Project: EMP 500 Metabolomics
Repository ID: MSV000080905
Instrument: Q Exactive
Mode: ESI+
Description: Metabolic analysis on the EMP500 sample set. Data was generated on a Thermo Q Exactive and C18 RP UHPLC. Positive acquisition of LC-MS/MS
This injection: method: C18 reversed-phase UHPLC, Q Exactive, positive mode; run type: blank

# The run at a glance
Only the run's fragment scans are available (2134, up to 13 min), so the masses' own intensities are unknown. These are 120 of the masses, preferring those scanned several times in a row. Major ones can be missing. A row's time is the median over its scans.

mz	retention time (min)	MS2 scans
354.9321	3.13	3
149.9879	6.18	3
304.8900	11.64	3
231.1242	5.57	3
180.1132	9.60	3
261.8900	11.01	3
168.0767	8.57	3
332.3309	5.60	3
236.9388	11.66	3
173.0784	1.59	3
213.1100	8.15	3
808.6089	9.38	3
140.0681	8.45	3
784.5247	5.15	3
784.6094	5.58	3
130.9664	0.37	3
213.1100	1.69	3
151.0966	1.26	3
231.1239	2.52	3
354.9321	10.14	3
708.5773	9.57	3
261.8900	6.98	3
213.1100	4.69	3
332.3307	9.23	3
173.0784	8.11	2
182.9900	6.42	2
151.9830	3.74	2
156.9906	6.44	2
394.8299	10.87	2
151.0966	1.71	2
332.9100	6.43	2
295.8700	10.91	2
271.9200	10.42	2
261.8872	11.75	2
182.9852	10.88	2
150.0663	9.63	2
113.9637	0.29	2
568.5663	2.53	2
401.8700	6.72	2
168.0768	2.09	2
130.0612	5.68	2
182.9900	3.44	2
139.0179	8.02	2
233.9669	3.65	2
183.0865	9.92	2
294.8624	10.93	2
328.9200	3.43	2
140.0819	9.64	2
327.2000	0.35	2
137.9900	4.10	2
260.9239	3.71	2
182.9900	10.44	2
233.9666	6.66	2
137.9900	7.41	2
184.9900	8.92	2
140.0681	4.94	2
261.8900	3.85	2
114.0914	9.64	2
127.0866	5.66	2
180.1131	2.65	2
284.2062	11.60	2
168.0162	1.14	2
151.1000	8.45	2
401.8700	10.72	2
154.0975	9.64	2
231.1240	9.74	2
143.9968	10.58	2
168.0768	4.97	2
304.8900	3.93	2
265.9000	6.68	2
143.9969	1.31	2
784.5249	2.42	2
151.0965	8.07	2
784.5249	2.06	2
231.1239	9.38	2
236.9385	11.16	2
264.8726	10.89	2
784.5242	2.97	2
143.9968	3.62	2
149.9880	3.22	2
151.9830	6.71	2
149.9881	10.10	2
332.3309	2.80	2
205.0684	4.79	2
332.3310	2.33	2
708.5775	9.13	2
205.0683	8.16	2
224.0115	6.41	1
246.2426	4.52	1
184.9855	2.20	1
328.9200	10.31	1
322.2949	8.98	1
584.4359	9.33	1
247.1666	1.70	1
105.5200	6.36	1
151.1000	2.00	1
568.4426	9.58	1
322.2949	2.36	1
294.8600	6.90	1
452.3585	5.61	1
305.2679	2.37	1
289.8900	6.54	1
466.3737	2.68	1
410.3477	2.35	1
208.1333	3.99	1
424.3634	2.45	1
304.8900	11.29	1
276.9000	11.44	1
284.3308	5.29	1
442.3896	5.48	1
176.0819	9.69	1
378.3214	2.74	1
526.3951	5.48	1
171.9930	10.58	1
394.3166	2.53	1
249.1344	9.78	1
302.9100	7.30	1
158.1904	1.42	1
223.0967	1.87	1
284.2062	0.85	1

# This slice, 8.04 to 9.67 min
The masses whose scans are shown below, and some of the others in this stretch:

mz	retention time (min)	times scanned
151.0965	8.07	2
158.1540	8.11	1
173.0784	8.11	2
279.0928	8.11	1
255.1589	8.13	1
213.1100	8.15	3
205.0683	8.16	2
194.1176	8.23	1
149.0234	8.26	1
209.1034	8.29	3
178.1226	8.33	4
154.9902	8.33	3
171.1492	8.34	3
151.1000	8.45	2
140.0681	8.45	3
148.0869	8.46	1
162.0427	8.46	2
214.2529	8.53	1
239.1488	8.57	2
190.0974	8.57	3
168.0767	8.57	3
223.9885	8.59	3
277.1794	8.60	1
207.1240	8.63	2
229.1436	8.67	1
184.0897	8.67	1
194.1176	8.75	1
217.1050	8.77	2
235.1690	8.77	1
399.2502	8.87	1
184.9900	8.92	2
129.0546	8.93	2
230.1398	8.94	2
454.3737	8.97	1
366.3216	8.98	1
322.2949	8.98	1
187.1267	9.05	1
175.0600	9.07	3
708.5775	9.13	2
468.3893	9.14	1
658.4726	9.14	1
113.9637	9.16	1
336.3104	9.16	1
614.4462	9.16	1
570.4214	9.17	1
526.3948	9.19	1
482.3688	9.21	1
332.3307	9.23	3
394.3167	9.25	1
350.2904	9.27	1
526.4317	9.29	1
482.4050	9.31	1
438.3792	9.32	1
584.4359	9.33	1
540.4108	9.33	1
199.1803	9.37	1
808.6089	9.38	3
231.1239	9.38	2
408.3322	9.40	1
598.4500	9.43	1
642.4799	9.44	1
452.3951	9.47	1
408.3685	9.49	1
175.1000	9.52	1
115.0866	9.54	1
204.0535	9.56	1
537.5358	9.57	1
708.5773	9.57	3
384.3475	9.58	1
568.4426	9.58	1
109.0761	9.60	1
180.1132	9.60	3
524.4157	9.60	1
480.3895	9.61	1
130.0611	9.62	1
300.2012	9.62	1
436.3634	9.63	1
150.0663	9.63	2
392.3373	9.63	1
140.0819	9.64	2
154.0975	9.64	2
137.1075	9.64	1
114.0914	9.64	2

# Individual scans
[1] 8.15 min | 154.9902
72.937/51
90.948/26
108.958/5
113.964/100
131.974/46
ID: Reads as inorganic or metal-containing ion. Confidence 0.80.

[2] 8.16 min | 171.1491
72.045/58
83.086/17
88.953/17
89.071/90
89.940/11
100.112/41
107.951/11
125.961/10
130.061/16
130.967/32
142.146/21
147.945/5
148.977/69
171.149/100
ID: Ion C9H19N2O+, likely [M+H]+ of C9H18N2O; structure open. Confidence 0.90.
Peak formulas, by exact mass:
  72.045 C3H6NO+ (loss of C6H13N)
  83.086 C6H11+ (loss of C3H8N2O)
  89.071 C3H9N2O+ (loss of C6H10)
  100.112 C6H14N+ (loss of C3H5NO)
  171.149 precursor
Ranked candidates for C9H18N2O [M+H]+:
  3-Cyclohexyl-1,1-dimethylurea, CN(C)C(=O)NC1CCCCC1 16%
  1-Cyclohexyl-3-ethylurea, CCNC(=O)NC1CCCCC1 4%
  other 80%

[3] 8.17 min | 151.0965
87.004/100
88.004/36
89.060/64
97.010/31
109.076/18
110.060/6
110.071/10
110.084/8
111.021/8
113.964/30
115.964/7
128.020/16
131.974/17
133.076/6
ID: Best ion formula, uncertain: C6H15O4+. Some main peaks are unassigned, so the spectrum may be mixed.

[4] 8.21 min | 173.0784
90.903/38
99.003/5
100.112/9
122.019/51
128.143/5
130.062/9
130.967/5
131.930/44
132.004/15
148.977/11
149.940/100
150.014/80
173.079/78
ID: Best ion formula, uncertain: C6H14NaO4+. A better scan would help confirm this. Some main peaks are unassigned, so the spectrum may be mixed.

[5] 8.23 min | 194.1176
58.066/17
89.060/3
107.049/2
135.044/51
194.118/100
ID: Tentatively (4-carboxyphenyl)methyl-trimethylazanium, C[N+](C)(C)Cc1ccc(C(=O)O)cc1 (C11H16NO2, [M]+). Confidence 0.58.
Peak formulas, by exact mass:
  58.066 C3H8N+
  107.049 C7H7O+ (loss of C4H9NO)
  135.044 C8H7O2+ (loss of C3H9N)
  194.118 precursor
Ranked candidates for C11H16NO2 [M]+:
  (4-carboxyphenyl)methyl-trimethylazanium, C[N+](C)(C)Cc1ccc(C(=O)O)cc1 58%
  (3-carboxyphenyl)methyl-trimethylazanium, C[N+](C)(C)Cc1cccc(C(=O)O)c1 6%
  other 36%

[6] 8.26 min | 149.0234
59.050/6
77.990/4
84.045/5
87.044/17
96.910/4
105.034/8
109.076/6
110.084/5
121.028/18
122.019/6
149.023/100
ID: Best ion formula, uncertain: C8H5O3+.

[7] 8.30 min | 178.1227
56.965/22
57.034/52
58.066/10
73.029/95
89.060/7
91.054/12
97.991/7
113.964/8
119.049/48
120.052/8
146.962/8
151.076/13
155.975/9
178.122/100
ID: Best ion formula, uncertain: C11H16NO+.

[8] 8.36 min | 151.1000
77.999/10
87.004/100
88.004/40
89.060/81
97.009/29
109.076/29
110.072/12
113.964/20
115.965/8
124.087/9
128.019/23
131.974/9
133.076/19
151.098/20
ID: Low-mass fragments fit 110.072 C5H8N3+.

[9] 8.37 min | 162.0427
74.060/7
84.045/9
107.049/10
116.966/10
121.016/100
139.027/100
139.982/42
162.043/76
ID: Best ion formula, uncertain: C6H9KN3+. This ion alone may not settle the call.

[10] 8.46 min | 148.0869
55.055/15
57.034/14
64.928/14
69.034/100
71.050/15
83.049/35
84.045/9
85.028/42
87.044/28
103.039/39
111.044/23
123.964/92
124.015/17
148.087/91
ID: Best ion formula, uncertain: C8H10N3+. This spectrum alone may not be enough to confirm it. Some main peaks are unassigned, so the spectrum may be mixed.

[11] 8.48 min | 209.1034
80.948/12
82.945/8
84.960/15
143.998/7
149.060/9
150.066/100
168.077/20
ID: Best ion formula, uncertain: C9H13N4O2+. This ion alone may not settle the call. Confidence 0.69.
Peak formulas, by exact mass:
  150.066 C7H8N3O+ (loss of C2H5NO)
  168.077 C7H10N3O2+ (loss of C2H3N)

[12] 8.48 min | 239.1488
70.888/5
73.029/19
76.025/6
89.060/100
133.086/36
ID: Tentatively pentaethylene glycol, OCCOCCOCCOCCOCCO (C10H22O6, [M+H]+). Confidence 0.59.
Peak formulas, by exact mass:
  73.029 C3H5O2+
  89.060 C4H9O2+
  133.086 C6H13O3+
Ranked candidates for C10H22O6 [M+H]+:
  pentaethylene glycol, OCCOCCOCCOCCOCCO 59%
  other 41%

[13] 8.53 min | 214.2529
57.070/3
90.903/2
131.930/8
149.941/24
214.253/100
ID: Best ion formula, uncertain: C14H32N+.

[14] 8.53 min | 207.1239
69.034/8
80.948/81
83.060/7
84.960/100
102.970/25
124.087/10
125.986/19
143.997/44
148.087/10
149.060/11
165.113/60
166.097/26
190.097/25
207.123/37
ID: Best ion formula, uncertain: C10H15N4O+. This ion alone may not settle the call. Some main peaks are unassigned, so the spectrum may be mixed.

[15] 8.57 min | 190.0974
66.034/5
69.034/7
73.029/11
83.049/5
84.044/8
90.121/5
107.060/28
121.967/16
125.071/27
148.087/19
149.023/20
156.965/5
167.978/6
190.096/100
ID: Neutral losses: C2H2O to 148.087. Low-mass fragments fit 148.087 C8H10N3+, 107.060 C6H7N2+, 84.044 C4H6NO+, 83.049 C5H7O+, 69.034 C4H5O+, 66.034 C4H4N+. Often a marker: 84.044 (glutamate or glutamine fragment); isomers are possible.

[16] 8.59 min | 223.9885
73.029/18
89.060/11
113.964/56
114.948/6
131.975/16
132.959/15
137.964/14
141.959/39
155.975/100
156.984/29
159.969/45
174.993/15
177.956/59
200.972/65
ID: Reads as inorganic or metal-containing ion. Confidence 0.80.

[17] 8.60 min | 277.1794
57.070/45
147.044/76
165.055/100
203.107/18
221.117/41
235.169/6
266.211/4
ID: Tentatively 3,5-Di-tert-butyl-4-hydroxycinnamic acid, (E)-, CC(C)(C)c1cc(C=CC(=O)O)cc(C(C)(C)C)c1O or a related isomer (C17H24O3, [M+H]+). Confidence 0.52. Class: Cinnamic acids and derivatives.
Peak formulas, by exact mass:
  57.070 C4H9+
  147.044 C9H7O2+
  165.055 C9H9O3+
  203.107 C13H15O2+ (loss of C4H10O)
  221.117 C13H17O3+ (loss of C4H8)
  235.169 C15H23O2+ (loss of C2H2O)
Ranked candidates for C17H24O3 [M+H]+:
  3,5-Di-tert-butyl-4-hydroxycinnamic acid, (E)-, CC(C)(C)c1cc(C=CC(=O)O)cc(C(C)(C)C)c1O 41%
  6,8-ditert-butyl-2-hydroxy-2,3-dihydrochromen-4-one, CC(C)(C)c1cc2c(c(C(C)(C)C)c1)OC(O)CC2=O 4%
  other 55%

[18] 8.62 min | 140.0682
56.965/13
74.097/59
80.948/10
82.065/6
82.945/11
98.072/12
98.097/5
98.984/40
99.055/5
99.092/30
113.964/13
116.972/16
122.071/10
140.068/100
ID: Best ion formula, uncertain: C5H11NNaO2+. This spectrum alone may not be enough to confirm it.

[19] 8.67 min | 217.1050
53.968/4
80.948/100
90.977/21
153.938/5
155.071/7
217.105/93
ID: Reads as inorganic or metal-containing ion. Confidence 0.80.

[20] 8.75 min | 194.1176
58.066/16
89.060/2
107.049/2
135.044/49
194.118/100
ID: Tentatively (4-carboxyphenyl)methyl-trimethylazanium, C[N+](C)(C)Cc1ccc(C(=O)O)cc1 (C11H16NO2, [M]+). Confidence 0.58.
Peak formulas, by exact mass:
  58.066 C3H8N+
  107.049 C7H7O+ (loss of C4H9NO)
  135.044 C8H7O2+ (loss of C3H9N)
  194.118 precursor
Ranked candidates for C11H16NO2 [M]+:
  (4-carboxyphenyl)methyl-trimethylazanium, C[N+](C)(C)Cc1ccc(C(=O)O)cc1 58%
  (3-carboxyphenyl)methyl-trimethylazanium, C[N+](C)(C)Cc1cccc(C(=O)O)c1 6%
  other 36%

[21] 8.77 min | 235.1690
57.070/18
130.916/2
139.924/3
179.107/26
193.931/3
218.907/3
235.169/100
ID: Tentatively 3,5-Ditert-butyl-4-hydroxybenzaldehyde, CC(C)(C)c1cc(C=O)cc(C(C)(C)C)c1O (C15H22O2, [M+H]+). Confidence 0.50.
Peak formulas, by exact mass:
  57.070 C4H9+
  179.107 C11H15O2+ (loss of C4H8)
  235.169 precursor
Ranked candidates for C15H22O2 [M+H]+:
  3,5-Ditert-butyl-4-hydroxybenzaldehyde, CC(C)(C)c1cc(C=O)cc(C(C)(C)C)c1O 50%
  3,5-Di-tert-butylsalicylaldehyde, CC(C)(C)c1cc(C=O)c(O)c(C(C)(C)C)c1 11%
  other 39%

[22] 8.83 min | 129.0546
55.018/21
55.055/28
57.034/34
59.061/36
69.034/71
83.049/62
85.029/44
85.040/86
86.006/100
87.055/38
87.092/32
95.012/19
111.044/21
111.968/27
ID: Neutral losses: H2O to 111.044, CH2O2 to 83.049, C2H4O2 to 69.034, C2H2O3 to 55.055. Low-mass fragments fit 111.044 C6H7O2+, 87.055 C3H7N2O+, 85.040 C3H5N2O+, 85.029 C4H5O2+, 83.049 C5H7O+, 69.034 C4H5O+, 59.061 C2H7N2+, 57.034 C3H5O+, 55.055 C4H7+, 55.018 C3H3O+.

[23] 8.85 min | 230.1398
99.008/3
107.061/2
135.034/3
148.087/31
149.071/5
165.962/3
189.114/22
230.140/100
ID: Best ion formula, uncertain: C12H16N5+. Confidence 0.66.
Peak formulas, by exact mass:
  107.061 C6H7N2+
  148.087 C8H10N3+ (loss of C4H6N2)
  189.114 C10H13N4+ (loss of C2H3N)
  230.140 precursor

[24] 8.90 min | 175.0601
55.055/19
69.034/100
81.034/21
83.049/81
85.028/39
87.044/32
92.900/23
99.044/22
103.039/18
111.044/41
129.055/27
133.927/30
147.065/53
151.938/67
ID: Ion C7H11O5+, likely [M+H]+ of C7H10O5; structure open. Confidence 0.73.
Peak formulas, by exact mass:
  55.055 C4H7+
  69.034 C4H5O+
  81.034 C5H5O+ (loss of C2H6O4)
  83.049 C5H7O+ (loss of C2H4O4)
  85.028 C4H5O2+ (loss of C3H6O3)
  87.044 C4H7O2+ (loss of C3H4O3)
  99.044 C5H7O2+ (loss of C2H4O3)
  103.039 C4H7O3+ (loss of C3H4O2)
  111.044 C6H7O2+ (loss of CH2O2 + H2O)
  129.055 C6H9O3+ (loss of CH2O2)
  147.065 C6H11O4+ (loss of CO)
Ranked candidates:
  O=COC1COC2C(O)COC12 as [M+H]+ 24%
  [2-(3,4-dihydroxyoxolan-2-yl)-2-hydroxyethyl] formate, O=COCC(O)C1OCC(O)C1O as [M+H-H2O]+ 6%
  3,5,10,11-tetraoxatricyclo[6.2.1.02,6]undecan-7-ol, OC1C2COC(O2)C2OCOC12 as [M+H]+ 6%
  other 64%

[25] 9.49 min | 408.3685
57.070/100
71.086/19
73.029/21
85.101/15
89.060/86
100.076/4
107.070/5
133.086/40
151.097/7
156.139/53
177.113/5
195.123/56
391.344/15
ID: Composition C22H50NO5+; not identified further. Confidence 0.99.
Peak formulas, by exact mass:
  57.070 C4H9+
  71.086 C5H11+
  73.029 C3H5O2+
  85.101 C6H13+
  107.070 C4H11O3+
  151.097 C6H15O4+
  156.139 C9H18NO+
  195.123 C8H19O5+

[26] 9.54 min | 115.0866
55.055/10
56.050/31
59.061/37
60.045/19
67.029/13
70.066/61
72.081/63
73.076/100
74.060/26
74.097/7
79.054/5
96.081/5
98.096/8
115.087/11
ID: Ion C5H11N2O+, likely [M+H]+ of C5H10N2O; structure open. Confidence 0.88.
Peak formulas, by exact mass:
  55.055 C4H7+ (loss of CH4N2O)
  56.050 C3H6N+ (loss of C2H5NO)
  59.061 C2H7N2+ (loss of C3H4O)
  60.045 C2H6NO+ (loss of C3H5N)
  67.029 C3H3N2+
  70.066 C4H8N+ (loss of CH3NO)
  72.081 C4H10N+ (loss of HNCO)
  73.076 C3H9N2+ (loss of C2H2O)
  74.060 C3H8NO+ (loss of C2H3N)
  115.087 precursor
Ranked candidates for C5H10N2O [M+H]+:
  N-(1-aminopropylidene)acetamide, CCC(N)=NC(C)=O 6%
  N-ethanimidoyl-N-methylacetamide, CC(=N)N(C)C(C)=O 5%
  other 89%

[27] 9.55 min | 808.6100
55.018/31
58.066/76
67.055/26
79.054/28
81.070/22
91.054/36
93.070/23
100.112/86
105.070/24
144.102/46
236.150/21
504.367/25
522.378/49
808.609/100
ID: Level 3: DGTS 40:8 | C50H81NO7 | [M+H]+.
Peak formulas, by exact mass:
  55.018 C3H3O+
  58.066 C3H8N+
  67.055 C5H7+
  79.054 C6H7+
  81.070 C6H9+
  91.054 C7H7+
  93.070 C7H9+
  100.112 C6H14N+
  105.070 C8H9+
  144.102 C7H14NO2+
  236.150 C10H22NO5+
  504.367 C30H50NO5+
  808.609 precursor

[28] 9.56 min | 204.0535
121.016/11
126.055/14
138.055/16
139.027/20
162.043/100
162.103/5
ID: Composition C8H11KN3O+; not identified further. This ion alone may not settle the call. Confidence 0.98.
Peak formulas, by exact mass:
  121.016 C4H6KN2+ (loss of C4H5NO)
  139.027 C4H8KN2O+ (loss of C4H3N)
  162.043 C6H9KN3+ (loss of C2H2O)

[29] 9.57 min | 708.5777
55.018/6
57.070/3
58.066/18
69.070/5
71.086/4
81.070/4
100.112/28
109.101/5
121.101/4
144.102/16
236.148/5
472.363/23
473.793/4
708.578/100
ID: DGTS 32:2, C42H77NO7, [M+H]+; DGTS or DGTA betaine lipid by its class-specific fragments. Sum composition; the individual chains are not resolved.
Peak formulas, by exact mass:
  55.018 C3H3O+
  57.070 C4H9+
  58.066 C3H8N+
  69.070 C5H9+
  71.086 C5H11+
  81.070 C6H9+
  100.112 C6H14N+
  109.101 C8H13+
  121.101 C9H13+
  144.102 C7H14NO2+
  472.363 C26H50NO6+
  708.578 precursor

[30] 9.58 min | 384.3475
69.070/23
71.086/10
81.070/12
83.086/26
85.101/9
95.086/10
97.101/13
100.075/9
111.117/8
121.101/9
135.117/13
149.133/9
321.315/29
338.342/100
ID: Ion C23H46NO3+, likely [M+H]+ of C23H45NO3; structure open. Confidence 0.95.
Peak formulas, by exact mass:
  69.070 C5H9+
  71.086 C5H11+
  81.070 C6H9+
  83.086 C6H11+
  85.101 C6H13+
  95.086 C7H11+
  97.101 C7H13+
  100.075 C5H10NO+
  111.117 C8H15+
  121.101 C9H13+
  135.117 C10H15+
  149.133 C11H17+
  321.315 C22H41O+ (loss of CH5NO2)
  338.342 C22H44NO+ (loss of CH2O2)

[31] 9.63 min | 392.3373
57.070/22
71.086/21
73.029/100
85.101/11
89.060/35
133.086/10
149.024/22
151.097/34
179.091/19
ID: Ion C21H46NO5+, likely [M+NH4]+ of C21H42O5; structure open. Confidence 0.78.
Peak formulas, by exact mass:
  57.070 C4H9+
  71.086 C5H11+
  73.029 C3H5O2+
  85.101 C6H13+
  151.097 C6H15O4+
  179.091 C7H15O5+
Ranked candidates for C21H42O5 [M+NH4]+:
  CCCCCCCCCCCCCCOCCOCCOCCOC=O (in silico) 19%
  other 81%

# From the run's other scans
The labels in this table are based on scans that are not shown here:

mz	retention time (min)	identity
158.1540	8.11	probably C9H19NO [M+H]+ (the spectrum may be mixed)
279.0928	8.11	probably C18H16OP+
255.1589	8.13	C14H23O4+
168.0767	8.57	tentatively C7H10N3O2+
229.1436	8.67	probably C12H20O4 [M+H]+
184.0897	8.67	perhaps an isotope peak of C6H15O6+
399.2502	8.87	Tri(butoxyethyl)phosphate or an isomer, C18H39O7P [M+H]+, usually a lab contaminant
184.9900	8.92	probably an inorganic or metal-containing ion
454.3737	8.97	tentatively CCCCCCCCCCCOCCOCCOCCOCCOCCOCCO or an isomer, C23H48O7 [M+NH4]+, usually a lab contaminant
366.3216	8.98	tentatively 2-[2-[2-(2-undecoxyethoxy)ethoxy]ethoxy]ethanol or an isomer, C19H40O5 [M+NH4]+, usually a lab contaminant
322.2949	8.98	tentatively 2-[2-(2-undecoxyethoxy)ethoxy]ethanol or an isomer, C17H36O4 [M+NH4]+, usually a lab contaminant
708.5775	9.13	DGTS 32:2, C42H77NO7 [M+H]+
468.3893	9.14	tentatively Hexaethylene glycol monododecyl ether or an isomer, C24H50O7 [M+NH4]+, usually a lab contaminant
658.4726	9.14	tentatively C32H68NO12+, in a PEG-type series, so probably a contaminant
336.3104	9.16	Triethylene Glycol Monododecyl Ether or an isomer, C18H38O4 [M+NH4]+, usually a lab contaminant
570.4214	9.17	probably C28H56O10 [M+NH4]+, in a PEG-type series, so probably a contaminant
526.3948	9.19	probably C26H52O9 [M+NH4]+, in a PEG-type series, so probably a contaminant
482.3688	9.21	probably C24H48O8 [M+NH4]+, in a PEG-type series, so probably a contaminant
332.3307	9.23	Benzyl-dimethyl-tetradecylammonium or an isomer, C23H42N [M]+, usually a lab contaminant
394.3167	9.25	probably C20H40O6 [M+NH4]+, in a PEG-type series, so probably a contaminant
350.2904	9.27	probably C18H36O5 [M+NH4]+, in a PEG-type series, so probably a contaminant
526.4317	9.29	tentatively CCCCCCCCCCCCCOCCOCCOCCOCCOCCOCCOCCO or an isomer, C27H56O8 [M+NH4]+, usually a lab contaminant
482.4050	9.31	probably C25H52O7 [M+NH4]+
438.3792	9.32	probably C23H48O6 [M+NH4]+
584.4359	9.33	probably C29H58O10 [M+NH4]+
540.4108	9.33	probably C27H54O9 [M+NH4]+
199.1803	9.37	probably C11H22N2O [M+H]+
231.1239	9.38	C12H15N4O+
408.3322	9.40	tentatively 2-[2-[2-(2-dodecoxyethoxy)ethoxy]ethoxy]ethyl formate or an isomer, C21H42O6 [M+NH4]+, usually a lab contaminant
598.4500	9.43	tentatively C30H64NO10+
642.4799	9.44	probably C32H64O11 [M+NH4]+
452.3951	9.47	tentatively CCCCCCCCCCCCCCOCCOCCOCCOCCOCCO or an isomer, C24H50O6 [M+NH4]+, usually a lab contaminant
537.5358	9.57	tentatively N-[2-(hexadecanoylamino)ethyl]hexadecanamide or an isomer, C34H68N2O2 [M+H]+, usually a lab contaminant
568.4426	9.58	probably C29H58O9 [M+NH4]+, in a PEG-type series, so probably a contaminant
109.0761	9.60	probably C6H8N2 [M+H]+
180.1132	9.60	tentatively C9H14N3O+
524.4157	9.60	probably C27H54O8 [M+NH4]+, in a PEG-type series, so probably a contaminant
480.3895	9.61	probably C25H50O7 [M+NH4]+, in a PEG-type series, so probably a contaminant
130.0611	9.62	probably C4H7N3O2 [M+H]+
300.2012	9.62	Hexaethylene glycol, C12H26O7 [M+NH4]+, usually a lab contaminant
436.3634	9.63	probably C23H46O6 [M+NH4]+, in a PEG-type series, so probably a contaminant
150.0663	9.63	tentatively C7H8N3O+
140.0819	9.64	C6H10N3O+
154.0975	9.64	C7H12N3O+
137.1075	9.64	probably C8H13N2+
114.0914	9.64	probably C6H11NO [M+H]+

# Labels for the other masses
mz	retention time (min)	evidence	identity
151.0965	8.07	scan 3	tentatively C6H15O4+ (the spectrum may be mixed)
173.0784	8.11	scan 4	tentatively C6H14NaO4+ (the spectrum may be mixed)
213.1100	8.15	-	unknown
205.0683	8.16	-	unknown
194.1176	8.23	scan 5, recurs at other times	tentatively (4-carboxyphenyl)methyl-trimethylazanium, C11H16NO2 [M]+, usually a lab contaminant (perhaps background, or a peak's tail)
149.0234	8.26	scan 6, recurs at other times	tentatively C8H5O3+ (perhaps background, or a peak's tail)
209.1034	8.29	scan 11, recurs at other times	tentatively C9H13N4O2+ (perhaps background, or a peak's tail)
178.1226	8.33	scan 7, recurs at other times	tentatively C11H16NO+ (perhaps background, or a peak's tail)
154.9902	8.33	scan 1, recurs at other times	probably an inorganic or metal-containing ion (perhaps background, or a peak's tail)
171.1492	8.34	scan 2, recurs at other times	probably C9H18N2O [M+H]+ (perhaps background, or a peak's tail)
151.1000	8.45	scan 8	unknown
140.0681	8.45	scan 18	tentatively C5H11NNaO2+
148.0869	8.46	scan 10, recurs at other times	tentatively C8H10N3+ (the spectrum may be mixed) (perhaps background, or a peak's tail)
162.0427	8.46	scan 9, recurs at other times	tentatively C6H9KN3+ (perhaps background, or a peak's tail)
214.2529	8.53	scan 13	tentatively C14H32N+
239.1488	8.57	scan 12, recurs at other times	tentatively pentaethylene glycol, C10H22O6 [M+H]+, usually a lab contaminant (perhaps background, or a peak's tail)
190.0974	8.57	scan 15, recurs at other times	unknown (perhaps background, or a peak's tail)
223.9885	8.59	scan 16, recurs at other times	probably an inorganic or metal-containing ion (perhaps background, or a peak's tail)
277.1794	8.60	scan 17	tentatively 3,5-Di-tert-butyl-4-hydroxycinnamic acid, (E)- or an isomer, C17H24O3 [M+H]+, usually a lab contaminant
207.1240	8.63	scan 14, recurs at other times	tentatively C10H15N4O+ (the spectrum may be mixed) (perhaps background, or a peak's tail)
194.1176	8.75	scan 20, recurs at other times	tentatively (4-carboxyphenyl)methyl-trimethylazanium, C11H16NO2 [M]+, usually a lab contaminant (perhaps background, or a peak's tail)
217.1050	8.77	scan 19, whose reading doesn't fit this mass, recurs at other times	unknown (perhaps background, or a peak's tail)
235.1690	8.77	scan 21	tentatively 3,5-Ditert-butyl-4-hydroxybenzaldehyde, C15H22O2 [M+H]+, usually a lab contaminant
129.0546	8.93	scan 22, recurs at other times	unknown (perhaps background, or a peak's tail)
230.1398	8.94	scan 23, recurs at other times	tentatively C12H16N5+ (perhaps background, or a peak's tail)
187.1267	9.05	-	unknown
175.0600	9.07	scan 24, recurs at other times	probably C7H10O5 [M+H]+ (perhaps background, or a peak's tail)
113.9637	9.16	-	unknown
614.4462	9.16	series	probably a PEG-type polymer or detergent, one of a series with steps of C2H4O
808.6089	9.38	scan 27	DGTS 40:8, C50H81NO7 [M+H]+
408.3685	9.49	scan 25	C22H50NO5+
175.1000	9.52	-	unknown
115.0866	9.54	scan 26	probably C5H10N2O [M+H]+
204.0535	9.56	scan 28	probably C8H11KN3O+
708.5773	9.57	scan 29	DGTS 32:2, C42H77NO7 [M+H]+
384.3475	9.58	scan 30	probably C23H45NO3 [M+H]+
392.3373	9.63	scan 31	probably C21H42O5 [M+NH4]+, in a PEG-type series, so probably a contaminant